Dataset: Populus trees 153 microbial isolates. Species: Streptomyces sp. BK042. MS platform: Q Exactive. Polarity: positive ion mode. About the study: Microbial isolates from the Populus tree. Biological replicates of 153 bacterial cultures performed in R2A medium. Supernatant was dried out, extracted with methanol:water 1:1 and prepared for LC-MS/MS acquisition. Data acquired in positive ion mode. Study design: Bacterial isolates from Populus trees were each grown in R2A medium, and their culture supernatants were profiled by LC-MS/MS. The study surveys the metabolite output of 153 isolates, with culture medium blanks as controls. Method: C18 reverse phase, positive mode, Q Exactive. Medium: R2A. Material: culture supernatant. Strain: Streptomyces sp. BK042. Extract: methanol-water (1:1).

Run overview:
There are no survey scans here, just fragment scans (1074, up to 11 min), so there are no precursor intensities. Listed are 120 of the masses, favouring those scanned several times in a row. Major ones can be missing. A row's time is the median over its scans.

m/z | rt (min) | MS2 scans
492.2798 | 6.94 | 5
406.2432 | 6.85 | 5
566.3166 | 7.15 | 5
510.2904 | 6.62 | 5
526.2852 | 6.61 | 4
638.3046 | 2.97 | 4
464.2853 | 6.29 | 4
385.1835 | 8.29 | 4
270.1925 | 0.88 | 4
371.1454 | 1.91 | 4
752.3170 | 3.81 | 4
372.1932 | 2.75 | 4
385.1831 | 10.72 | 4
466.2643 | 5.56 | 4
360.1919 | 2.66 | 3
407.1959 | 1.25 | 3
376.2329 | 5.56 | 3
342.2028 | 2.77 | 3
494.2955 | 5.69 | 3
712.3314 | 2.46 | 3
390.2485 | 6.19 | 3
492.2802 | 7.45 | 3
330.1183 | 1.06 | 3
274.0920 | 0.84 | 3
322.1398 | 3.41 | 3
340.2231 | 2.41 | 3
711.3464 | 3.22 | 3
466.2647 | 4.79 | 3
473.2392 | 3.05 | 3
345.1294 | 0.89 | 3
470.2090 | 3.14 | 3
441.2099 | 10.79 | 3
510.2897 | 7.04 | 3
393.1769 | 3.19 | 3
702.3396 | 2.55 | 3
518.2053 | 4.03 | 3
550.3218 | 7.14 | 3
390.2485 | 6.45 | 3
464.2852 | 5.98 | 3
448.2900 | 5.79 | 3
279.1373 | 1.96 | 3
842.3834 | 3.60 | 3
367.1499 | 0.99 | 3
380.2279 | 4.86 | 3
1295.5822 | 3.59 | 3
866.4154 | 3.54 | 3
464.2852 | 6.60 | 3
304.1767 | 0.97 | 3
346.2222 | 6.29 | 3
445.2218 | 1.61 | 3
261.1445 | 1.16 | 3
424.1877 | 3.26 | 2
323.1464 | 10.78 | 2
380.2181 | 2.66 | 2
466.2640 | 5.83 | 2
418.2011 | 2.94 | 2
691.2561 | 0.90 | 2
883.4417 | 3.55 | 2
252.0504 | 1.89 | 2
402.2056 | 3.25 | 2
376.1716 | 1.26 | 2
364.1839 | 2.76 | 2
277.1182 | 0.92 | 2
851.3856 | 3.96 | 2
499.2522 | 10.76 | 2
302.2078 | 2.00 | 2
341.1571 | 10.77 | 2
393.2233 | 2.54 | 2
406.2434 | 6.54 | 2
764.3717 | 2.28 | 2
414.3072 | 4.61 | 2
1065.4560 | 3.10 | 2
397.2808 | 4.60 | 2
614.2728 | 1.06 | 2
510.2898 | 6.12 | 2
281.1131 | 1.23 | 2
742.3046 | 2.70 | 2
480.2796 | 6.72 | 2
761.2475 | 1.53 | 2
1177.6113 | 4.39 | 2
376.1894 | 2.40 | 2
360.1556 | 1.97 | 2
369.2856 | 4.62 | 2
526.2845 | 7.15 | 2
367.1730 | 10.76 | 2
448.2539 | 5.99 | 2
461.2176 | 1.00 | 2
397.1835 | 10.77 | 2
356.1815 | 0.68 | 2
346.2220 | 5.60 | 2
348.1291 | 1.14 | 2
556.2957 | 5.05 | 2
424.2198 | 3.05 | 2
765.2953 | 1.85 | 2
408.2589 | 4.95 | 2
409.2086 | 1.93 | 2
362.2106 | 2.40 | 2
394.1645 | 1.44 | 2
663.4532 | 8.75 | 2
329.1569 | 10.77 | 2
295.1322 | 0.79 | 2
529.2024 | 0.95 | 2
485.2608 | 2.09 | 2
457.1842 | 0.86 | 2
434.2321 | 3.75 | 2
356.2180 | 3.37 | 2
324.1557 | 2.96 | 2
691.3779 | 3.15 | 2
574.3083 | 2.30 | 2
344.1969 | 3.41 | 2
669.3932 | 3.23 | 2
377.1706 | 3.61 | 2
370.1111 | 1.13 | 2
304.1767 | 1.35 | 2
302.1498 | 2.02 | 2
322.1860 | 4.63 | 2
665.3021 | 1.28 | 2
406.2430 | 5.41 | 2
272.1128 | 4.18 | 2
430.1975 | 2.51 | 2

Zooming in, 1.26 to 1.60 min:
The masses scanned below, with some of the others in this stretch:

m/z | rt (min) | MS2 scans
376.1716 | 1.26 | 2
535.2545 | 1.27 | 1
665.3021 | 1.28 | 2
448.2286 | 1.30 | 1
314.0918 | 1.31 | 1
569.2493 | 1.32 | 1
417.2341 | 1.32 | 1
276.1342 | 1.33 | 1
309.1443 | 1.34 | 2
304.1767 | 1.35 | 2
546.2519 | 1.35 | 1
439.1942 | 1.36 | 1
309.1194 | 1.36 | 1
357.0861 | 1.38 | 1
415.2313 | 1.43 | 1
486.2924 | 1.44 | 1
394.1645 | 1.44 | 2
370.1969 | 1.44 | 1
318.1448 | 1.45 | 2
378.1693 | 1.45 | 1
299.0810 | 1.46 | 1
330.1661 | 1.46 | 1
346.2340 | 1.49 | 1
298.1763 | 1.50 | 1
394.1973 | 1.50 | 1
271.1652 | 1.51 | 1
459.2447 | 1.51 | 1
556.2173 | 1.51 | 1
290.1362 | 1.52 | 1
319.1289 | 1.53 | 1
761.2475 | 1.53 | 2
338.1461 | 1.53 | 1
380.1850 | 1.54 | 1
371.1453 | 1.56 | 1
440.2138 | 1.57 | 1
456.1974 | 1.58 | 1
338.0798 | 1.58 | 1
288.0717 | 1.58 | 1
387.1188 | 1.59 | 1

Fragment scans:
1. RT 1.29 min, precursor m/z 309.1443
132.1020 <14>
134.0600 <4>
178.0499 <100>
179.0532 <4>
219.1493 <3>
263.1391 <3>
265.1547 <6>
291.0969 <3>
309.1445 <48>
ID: C15H21N2O5+; most likely C15H20N2O5 as [M+H]+. No structure assigned. Class: Carboxylic acids and derivatives.
Assigned peaks: 132.1020 = C6H14NO2+; 134.0600 = C8H8NO+; 178.0499 = C9H8NO3+; 265.1547 = C14H21N2O3+ (CO2 lost); 309.1445 = C15H21N2O5+ (precursor)

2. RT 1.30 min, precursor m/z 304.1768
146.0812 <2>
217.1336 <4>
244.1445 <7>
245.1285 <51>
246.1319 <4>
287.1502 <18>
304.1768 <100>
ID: [M+H]+ of C15H21N5O2; a weak lead is N=C(N)NCCCC1NC(=O)C(Cc2ccccc2)NC1=O or something close to it. Class: Carboxylic acids and derivatives.
Assigned peaks: 217.1336 = C13H17N2O+ (C2H5N3O lost); 244.1445 = C14H18N3O+ (CH4N2O lost); 245.1285 = C14H17N2O2+ (CH5N3 lost); 287.1502 = C15H19N4O2+ (NH3 lost); 304.1768 = C15H22N5O2+ (precursor)

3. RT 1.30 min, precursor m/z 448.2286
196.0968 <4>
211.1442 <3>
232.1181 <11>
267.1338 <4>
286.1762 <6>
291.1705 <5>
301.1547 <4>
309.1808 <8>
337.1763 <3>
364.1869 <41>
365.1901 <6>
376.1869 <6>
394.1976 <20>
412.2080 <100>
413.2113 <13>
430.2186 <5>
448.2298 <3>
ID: C19H34N3O9+; most likely C19H33N3O9 as [M+H]+. No structure assigned. Class: Carboxylic acids and derivatives.
Assigned peaks: 232.1181 = C10H18NO5+; 286.1762 = C13H24N3O4+; 291.1705 = C16H23N2O3+; 301.1547 = C17H21N2O3+; 309.1808 = C16H25N2O4+; 364.1869 = C18H26N3O5+; 376.1869 = C19H26N3O5+; 394.1976 = C19H28N3O6+ (3 H2O lost); 412.2080 = C19H30N3O7+ (2 H2O lost); 430.2186 = C19H32N3O8+ (H2O lost); 448.2298 = C19H34N3O9+ (precursor)

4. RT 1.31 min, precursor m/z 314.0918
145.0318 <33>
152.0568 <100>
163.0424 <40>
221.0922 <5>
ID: [M+H]+ of C11H15N5O4S, probably CSCC1OC(n2cnc3c(=O)[nH]c(N)nc32)C(O)C1O. Class: 5'-deoxyribonucleosides.
Assigned peaks: 145.0318 = C6H9O2S+; 152.0568 = C5H6N5O+ protonated guanine; 163.0424 = C6H11O3S+ from *C1OC(CSC)C(O)C1O
Possible structures for C11H15N5O4S [M+H]+ (probability): CSCC1OC(n2cnc3c(=O)[nH]c(N)nc32)C(O)C1O 0.74; none of these 0.26

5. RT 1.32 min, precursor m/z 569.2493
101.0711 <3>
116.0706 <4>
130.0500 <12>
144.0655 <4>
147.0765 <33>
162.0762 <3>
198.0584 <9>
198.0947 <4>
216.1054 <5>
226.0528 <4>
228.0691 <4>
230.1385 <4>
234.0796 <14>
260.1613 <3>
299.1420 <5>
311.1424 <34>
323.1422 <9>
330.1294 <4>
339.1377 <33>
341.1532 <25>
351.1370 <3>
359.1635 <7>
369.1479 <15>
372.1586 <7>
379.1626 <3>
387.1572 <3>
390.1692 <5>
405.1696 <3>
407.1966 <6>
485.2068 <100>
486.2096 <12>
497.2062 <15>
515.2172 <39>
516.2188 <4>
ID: Precursor loses 3 H2O to 515.2172. Fragments with one fitting formula: 147.0765 C5H11N2O3+, 130.0500 C5H8NO3+. No confident formula. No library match.

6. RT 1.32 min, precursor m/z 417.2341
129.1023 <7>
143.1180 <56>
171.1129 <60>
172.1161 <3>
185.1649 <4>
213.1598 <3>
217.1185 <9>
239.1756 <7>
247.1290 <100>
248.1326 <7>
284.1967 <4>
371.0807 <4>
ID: C18H33N4O7+; most likely C18H32N4O7 as [M+H]+. No structure assigned.
Assigned peaks: 129.1023 = C6H13N2O+; 143.1180 = C7H15N2O+; 171.1129 = C8H15N2O2+; 217.1185 = C9H17N2O4+; 239.1756 = C13H23N2O2+; 247.1290 = C10H19N2O5+; 284.1967 = C14H26N3O3+

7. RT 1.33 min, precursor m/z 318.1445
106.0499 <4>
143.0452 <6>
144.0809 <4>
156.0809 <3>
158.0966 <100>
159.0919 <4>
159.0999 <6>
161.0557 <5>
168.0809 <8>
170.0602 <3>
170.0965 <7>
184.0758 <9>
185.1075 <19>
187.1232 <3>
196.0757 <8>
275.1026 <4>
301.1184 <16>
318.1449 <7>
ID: C16H20N3O4+; most likely C16H19N3O4 as [M+H]+. No structure assigned. Class: Harmala alkaloids.
Assigned peaks: 143.0452 = C5H7N2O3+; 144.0809 = C10H10N+; 158.0966 = C11H12N+; 161.0557 = C5H9N2O4+; 168.0809 = C12H10N+; 170.0965 = C12H12N+; 184.0758 = C12H10NO+; 185.1075 = C12H13N2+; 196.0757 = C13H10NO+; 275.1026 = C14H15N2O4+ (C2H5N lost); 301.1184 = C16H17N2O4+ (NH3 lost); 318.1449 = C16H20N3O4+ (precursor)
Possible structures for C16H19N3O4 [M+H]+ (probability): CC1NC(C(=O)NC(CO)C(=O)O)Cc2c1[nH]c1ccccc21 (in silico) 0.14; none of these 0.86

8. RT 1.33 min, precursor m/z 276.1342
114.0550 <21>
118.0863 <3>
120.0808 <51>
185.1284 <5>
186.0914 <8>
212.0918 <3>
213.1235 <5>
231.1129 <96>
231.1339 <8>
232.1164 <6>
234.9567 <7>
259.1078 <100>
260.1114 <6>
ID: Composition C14H18N3O3+; not identified further. Class: Carboxylic acids and derivatives.
Assigned peaks: 114.0550 = C5H8NO2+; 120.0808 = C8H10N+; 186.0914 = C12H12NO+ (C2H6N2O2 lost); 231.1129 = C13H15N2O2+ (CH3NO lost); 259.1078 = C14H15N2O3+ (NH3 lost)

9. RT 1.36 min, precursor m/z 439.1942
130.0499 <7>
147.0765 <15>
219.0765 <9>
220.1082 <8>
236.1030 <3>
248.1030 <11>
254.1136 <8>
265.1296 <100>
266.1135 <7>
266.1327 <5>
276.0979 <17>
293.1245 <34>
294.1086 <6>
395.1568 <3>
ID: Fragments with one fitting formula: 147.0765 C5H11N2O3+, 130.0499 C5H8NO3+. Tentative formulas, best first: C18H27N6O7+ 0.15. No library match.

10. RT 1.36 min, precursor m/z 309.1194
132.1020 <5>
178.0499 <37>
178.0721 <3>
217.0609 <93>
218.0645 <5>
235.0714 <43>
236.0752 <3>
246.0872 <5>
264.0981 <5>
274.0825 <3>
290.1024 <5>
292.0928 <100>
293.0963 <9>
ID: Ion formula probably C13H17N4O5+.
Assigned peaks: 178.0499 = C9H8NO3+; 217.0609 = C11H9N2O3+ (C2H8N2O2 lost); 235.0714 = C11H11N2O4+ (C2H6N2O lost); 246.0872 = C12H12N3O3+ (CH5NO2 lost); 264.0981 = C12H14N3O4+ (CH3NO lost); 292.0928 = C13H14N3O5+ (NH3 lost)

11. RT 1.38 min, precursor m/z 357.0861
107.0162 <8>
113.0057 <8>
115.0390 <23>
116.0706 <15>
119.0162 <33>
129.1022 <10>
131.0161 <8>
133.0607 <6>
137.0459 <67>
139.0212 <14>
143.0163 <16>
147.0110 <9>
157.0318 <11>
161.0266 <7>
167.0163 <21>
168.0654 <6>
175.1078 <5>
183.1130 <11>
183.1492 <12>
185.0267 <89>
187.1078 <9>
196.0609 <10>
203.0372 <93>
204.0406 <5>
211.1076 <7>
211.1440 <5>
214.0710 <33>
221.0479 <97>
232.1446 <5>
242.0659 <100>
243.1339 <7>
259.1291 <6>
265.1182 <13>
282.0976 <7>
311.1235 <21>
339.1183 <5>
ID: C13H17N4O6S+; most likely C13H16N4O6S as [M+H]+. No structure assigned. Class: 5'-deoxyribonucleosides.
Assigned peaks: 107.0162 = C3H7O2S+; 113.0057 = C5H5OS+; 115.0390 = C5H7O3+; 116.0706 = C5H10NO2+; 119.0162 = C4H7O2S+; 129.1022 = C6H13N2O+; 131.0161 = C5H7O2S+; 133.0607 = C4H9N2O3+; 137.0459 = C5H5N4O+; 139.0212 = C7H7OS+; 143.0163 = C6H7O2S+; 147.0110 = C5H7O3S+; 157.0318 = C7H9O2S+; 161.0266 = C6H9O3S+; 167.0163 = C8H7O2S+; 168.0654 = C8H10NO3+; 183.1130 = C9H15N2O2+; 185.0267 = C8H9O3S+; 196.0609 = C9H10NO4+; 203.0372 = C8H11O4S+; 211.1076 = C10H15N2O3+; 214.0710 = C9H12NO5+; 221.0479 = C8H13O5S+; 242.0659 = C10H12NO6+; 265.1182 = C13H17N2O4+ (N2O2S lost)
Possible structures for C13H16N4O6S [M+H]+ (probability): O=C(O)CCSCC1OC(n2cnc3c(=O)[nH]cnc32)C(O)C1O (in silico) 0.24; none of these 0.76

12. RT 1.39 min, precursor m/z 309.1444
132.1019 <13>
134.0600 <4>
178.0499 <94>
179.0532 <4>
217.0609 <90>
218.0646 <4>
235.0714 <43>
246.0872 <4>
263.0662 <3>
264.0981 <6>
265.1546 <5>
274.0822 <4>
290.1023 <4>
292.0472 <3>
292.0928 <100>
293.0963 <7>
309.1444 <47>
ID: C15H21N2O5+; most likely C15H20N2O5 as [M+H]+. No structure assigned.

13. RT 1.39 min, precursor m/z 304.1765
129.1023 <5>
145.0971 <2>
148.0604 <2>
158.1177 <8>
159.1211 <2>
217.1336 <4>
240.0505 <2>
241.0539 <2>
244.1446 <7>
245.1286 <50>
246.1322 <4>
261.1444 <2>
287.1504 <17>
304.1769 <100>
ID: [M+H]+ of C15H21N5O2; a weak lead is N=C(N)NCCCC1NC(=O)C(Cc2ccccc2)NC1=O or something close to it. Class: Carboxylic acids and derivatives.
Assigned peaks: 129.1023 = C6H13N2O+; 158.1177 = C8H16NO2+; 217.1336 = C13H17N2O+ (C2H5N3O lost); 244.1446 = C14H18N3O+ (CH4N2O lost); 245.1286 = C14H17N2O2+ (CH5N3 lost); 287.1504 = C15H19N4O2+ (NH3 lost); 304.1769 = C15H22N5O2+ (precursor)

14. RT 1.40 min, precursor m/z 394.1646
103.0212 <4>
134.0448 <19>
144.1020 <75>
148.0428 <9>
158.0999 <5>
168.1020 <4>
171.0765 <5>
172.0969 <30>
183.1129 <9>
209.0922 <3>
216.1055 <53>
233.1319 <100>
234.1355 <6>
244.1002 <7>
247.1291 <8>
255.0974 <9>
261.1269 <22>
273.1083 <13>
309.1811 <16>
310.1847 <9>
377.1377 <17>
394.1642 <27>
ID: C15H28N3O7S+; most likely C15H27N3O7S as [M+H]+. No structure assigned.
Assigned peaks: 134.0448 = C4H8NO4+; 144.1020 = C7H14NO2+; 148.0428 = C5H10NO2S+; 158.0999 = C8H16NS+; 171.0765 = C7H11N2O3+; 172.0969 = C8H14NO3+; 183.1129 = C9H15N2O2+; 216.1055 = C10H18NO2S+; 233.1319 = C10H21N2O2S+; 244.1002 = C11H18NO3S+; 247.1291 = C10H19N2O5+; 255.0974 = C11H15N2O5+; 261.1269 = C11H21N2O3S+; 273.1083 = C11H17N2O6+; 377.1377 = C15H25N2O7S+ (NH3 lost); 394.1642 = C15H28N3O7S+ (precursor)

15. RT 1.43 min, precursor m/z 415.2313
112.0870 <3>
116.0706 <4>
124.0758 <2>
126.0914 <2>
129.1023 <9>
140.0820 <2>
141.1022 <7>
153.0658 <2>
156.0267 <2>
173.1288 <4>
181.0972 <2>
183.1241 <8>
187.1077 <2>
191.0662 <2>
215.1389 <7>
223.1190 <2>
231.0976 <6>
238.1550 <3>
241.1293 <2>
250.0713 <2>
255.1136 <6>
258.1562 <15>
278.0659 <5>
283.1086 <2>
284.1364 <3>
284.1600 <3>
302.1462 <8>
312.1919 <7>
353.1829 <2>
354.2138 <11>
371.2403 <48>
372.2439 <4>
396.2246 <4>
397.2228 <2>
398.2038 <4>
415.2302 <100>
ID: Fragments with one fitting formula: 173.1288 C8H17N2O2+, 141.1022 C7H13N2O+, 129.1023 C6H13N2O+, 116.0706 C5H10NO2+, 112.0870 C5H10N3+. Tentative formulas, best first: C17H31N6O6+ 0.18. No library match.

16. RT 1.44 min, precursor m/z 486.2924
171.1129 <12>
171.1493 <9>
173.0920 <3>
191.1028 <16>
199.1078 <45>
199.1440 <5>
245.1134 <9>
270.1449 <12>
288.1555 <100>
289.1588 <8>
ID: C22H40N5O7+; most likely C22H39N5O7 as [M+H]+. No structure assigned. Class: Polypeptides.
Assigned peaks: 171.1129 = C8H15N2O2+; 171.1493 = C9H19N2O+; 191.1028 = C7H15N2O4+; 199.1078 = C9H15N2O3+; 199.1440 = C10H19N2O2+; 245.1134 = C10H17N2O5+; 270.1449 = C12H20N3O4+; 288.1555 = C12H22N3O5+
Possible structures for C22H39N5O7 [M+H]+ (probability): CC(NC(=O)C(NC(=O)C1CCCN1C(=O)C(NC(=O)C(N)C(C)C)C(C)C)C(C)O)C(=O)O (in silico) 0.20; none of these 0.80

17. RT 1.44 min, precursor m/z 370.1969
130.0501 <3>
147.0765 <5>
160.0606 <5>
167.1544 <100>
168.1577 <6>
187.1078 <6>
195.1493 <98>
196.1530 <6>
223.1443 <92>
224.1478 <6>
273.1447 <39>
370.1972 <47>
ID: C17H28N3O6+; most likely C17H27N3O6 as [M+H]+. No structure assigned.
Assigned peaks: 147.0765 = C5H11N2O3+; 160.0606 = C6H10NO4+; 167.1544 = C10H19N2+; 187.1078 = C8H15N2O3+; 195.1493 = C11H19N2O+; 223.1443 = C12H19N2O2+; 273.1447 = C12H21N2O5+ (C5H7NO lost); 370.1972 = C17H28N3O6+ (precursor)

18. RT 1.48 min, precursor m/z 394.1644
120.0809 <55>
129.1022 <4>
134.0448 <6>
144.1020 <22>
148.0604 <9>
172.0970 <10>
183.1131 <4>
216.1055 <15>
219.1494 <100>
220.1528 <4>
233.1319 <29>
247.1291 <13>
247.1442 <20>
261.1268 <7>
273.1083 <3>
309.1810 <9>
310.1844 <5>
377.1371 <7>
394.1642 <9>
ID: C15H28N3O7S+; most likely C15H27N3O7S as [M+H]+. No structure assigned. This scan alone may not settle the call.
Assigned peaks: 120.0809 = C8H10N+; 134.0448 = C4H8NO4+; 144.1020 = C7H14NO2+; 148.0604 = C5H10NO4+; 172.0970 = C8H14NO3+; 216.1055 = C10H18NO2S+; 219.1494 = C13H19N2O+; 233.1319 = C10H21N2O2S+; 247.1291 = C10H19N2O5+; 247.1442 = C14H19N2O2+; 261.1268 = C11H21N2O3S+; 377.1371 = C15H25N2O7S+ (NH3 lost); 394.1642 = C15H28N3O7S+ (precursor)

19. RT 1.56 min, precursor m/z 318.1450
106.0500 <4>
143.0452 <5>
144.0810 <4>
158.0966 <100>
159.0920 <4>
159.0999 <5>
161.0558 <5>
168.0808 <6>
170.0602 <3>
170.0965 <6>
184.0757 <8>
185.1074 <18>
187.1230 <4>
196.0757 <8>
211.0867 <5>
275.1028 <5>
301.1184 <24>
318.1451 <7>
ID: Composition C16H20N3O4+; not identified further. Class: Harmala alkaloids.
Assigned peaks: 143.0452 = C5H7N2O3+; 144.0810 = C10H10N+; 158.0966 = C11H12N+; 161.0558 = C5H9N2O4+; 168.0808 = C12H10N+; 170.0965 = C12H12N+; 184.0757 = C12H10NO+; 185.1074 = C12H13N2+; 196.0757 = C13H10NO+; 211.0867 = C13H11N2O+; 275.1028 = C14H15N2O4+ (C2H5N lost); 301.1184 = C16H17N2O4+ (NH3 lost); 318.1451 = C16H20N3O4+ (precursor)

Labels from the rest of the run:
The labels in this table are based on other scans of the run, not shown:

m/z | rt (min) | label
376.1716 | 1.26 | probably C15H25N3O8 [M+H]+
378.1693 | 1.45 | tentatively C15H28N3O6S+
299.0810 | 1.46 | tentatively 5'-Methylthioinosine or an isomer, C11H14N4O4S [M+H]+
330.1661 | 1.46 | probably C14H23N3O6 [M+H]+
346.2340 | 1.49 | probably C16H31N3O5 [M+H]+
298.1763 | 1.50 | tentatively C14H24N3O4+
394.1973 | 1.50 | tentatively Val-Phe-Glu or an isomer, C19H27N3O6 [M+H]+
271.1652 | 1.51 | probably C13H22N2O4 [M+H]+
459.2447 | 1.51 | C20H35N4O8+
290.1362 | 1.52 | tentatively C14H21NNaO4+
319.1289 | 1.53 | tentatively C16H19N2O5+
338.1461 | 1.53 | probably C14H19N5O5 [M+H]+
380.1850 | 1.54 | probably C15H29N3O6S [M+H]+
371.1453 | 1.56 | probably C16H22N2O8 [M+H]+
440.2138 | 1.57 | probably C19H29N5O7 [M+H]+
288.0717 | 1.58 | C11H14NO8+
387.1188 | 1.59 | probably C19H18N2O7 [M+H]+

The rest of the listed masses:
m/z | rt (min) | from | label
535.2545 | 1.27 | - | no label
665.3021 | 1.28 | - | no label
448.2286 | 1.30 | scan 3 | probably C19H33N3O9 [M+H]+
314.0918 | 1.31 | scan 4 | likely CSCC1OC(n2cnc3c(=O)[nH]c(N)nc32)C(O)C1O, C11H15N5O4S [M+H]+
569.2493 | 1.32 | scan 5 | no label
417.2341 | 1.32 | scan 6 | probably C18H32N4O7 [M+H]+
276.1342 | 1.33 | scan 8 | C14H18N3O3+
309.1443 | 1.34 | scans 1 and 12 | probably C15H20N2O5 [M+H]+
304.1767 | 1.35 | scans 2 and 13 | tentatively N=C(N)NCCCC1NC(=O)C(Cc2ccccc2)NC1=O or an isomer, C15H21N5O2 [M+H]+
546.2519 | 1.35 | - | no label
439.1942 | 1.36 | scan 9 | no label
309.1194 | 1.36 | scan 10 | tentatively C13H17N4O5+
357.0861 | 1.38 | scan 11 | probably C13H16N4O6S [M+H]+
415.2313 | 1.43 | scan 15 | no label
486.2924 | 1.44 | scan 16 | probably C22H39N5O7 [M+H]+
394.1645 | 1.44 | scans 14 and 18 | probably C15H27N3O7S [M+H]+
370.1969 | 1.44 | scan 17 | probably C17H27N3O6 [M+H]+
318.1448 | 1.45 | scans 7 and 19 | probably C16H19N3O4 [M+H]+
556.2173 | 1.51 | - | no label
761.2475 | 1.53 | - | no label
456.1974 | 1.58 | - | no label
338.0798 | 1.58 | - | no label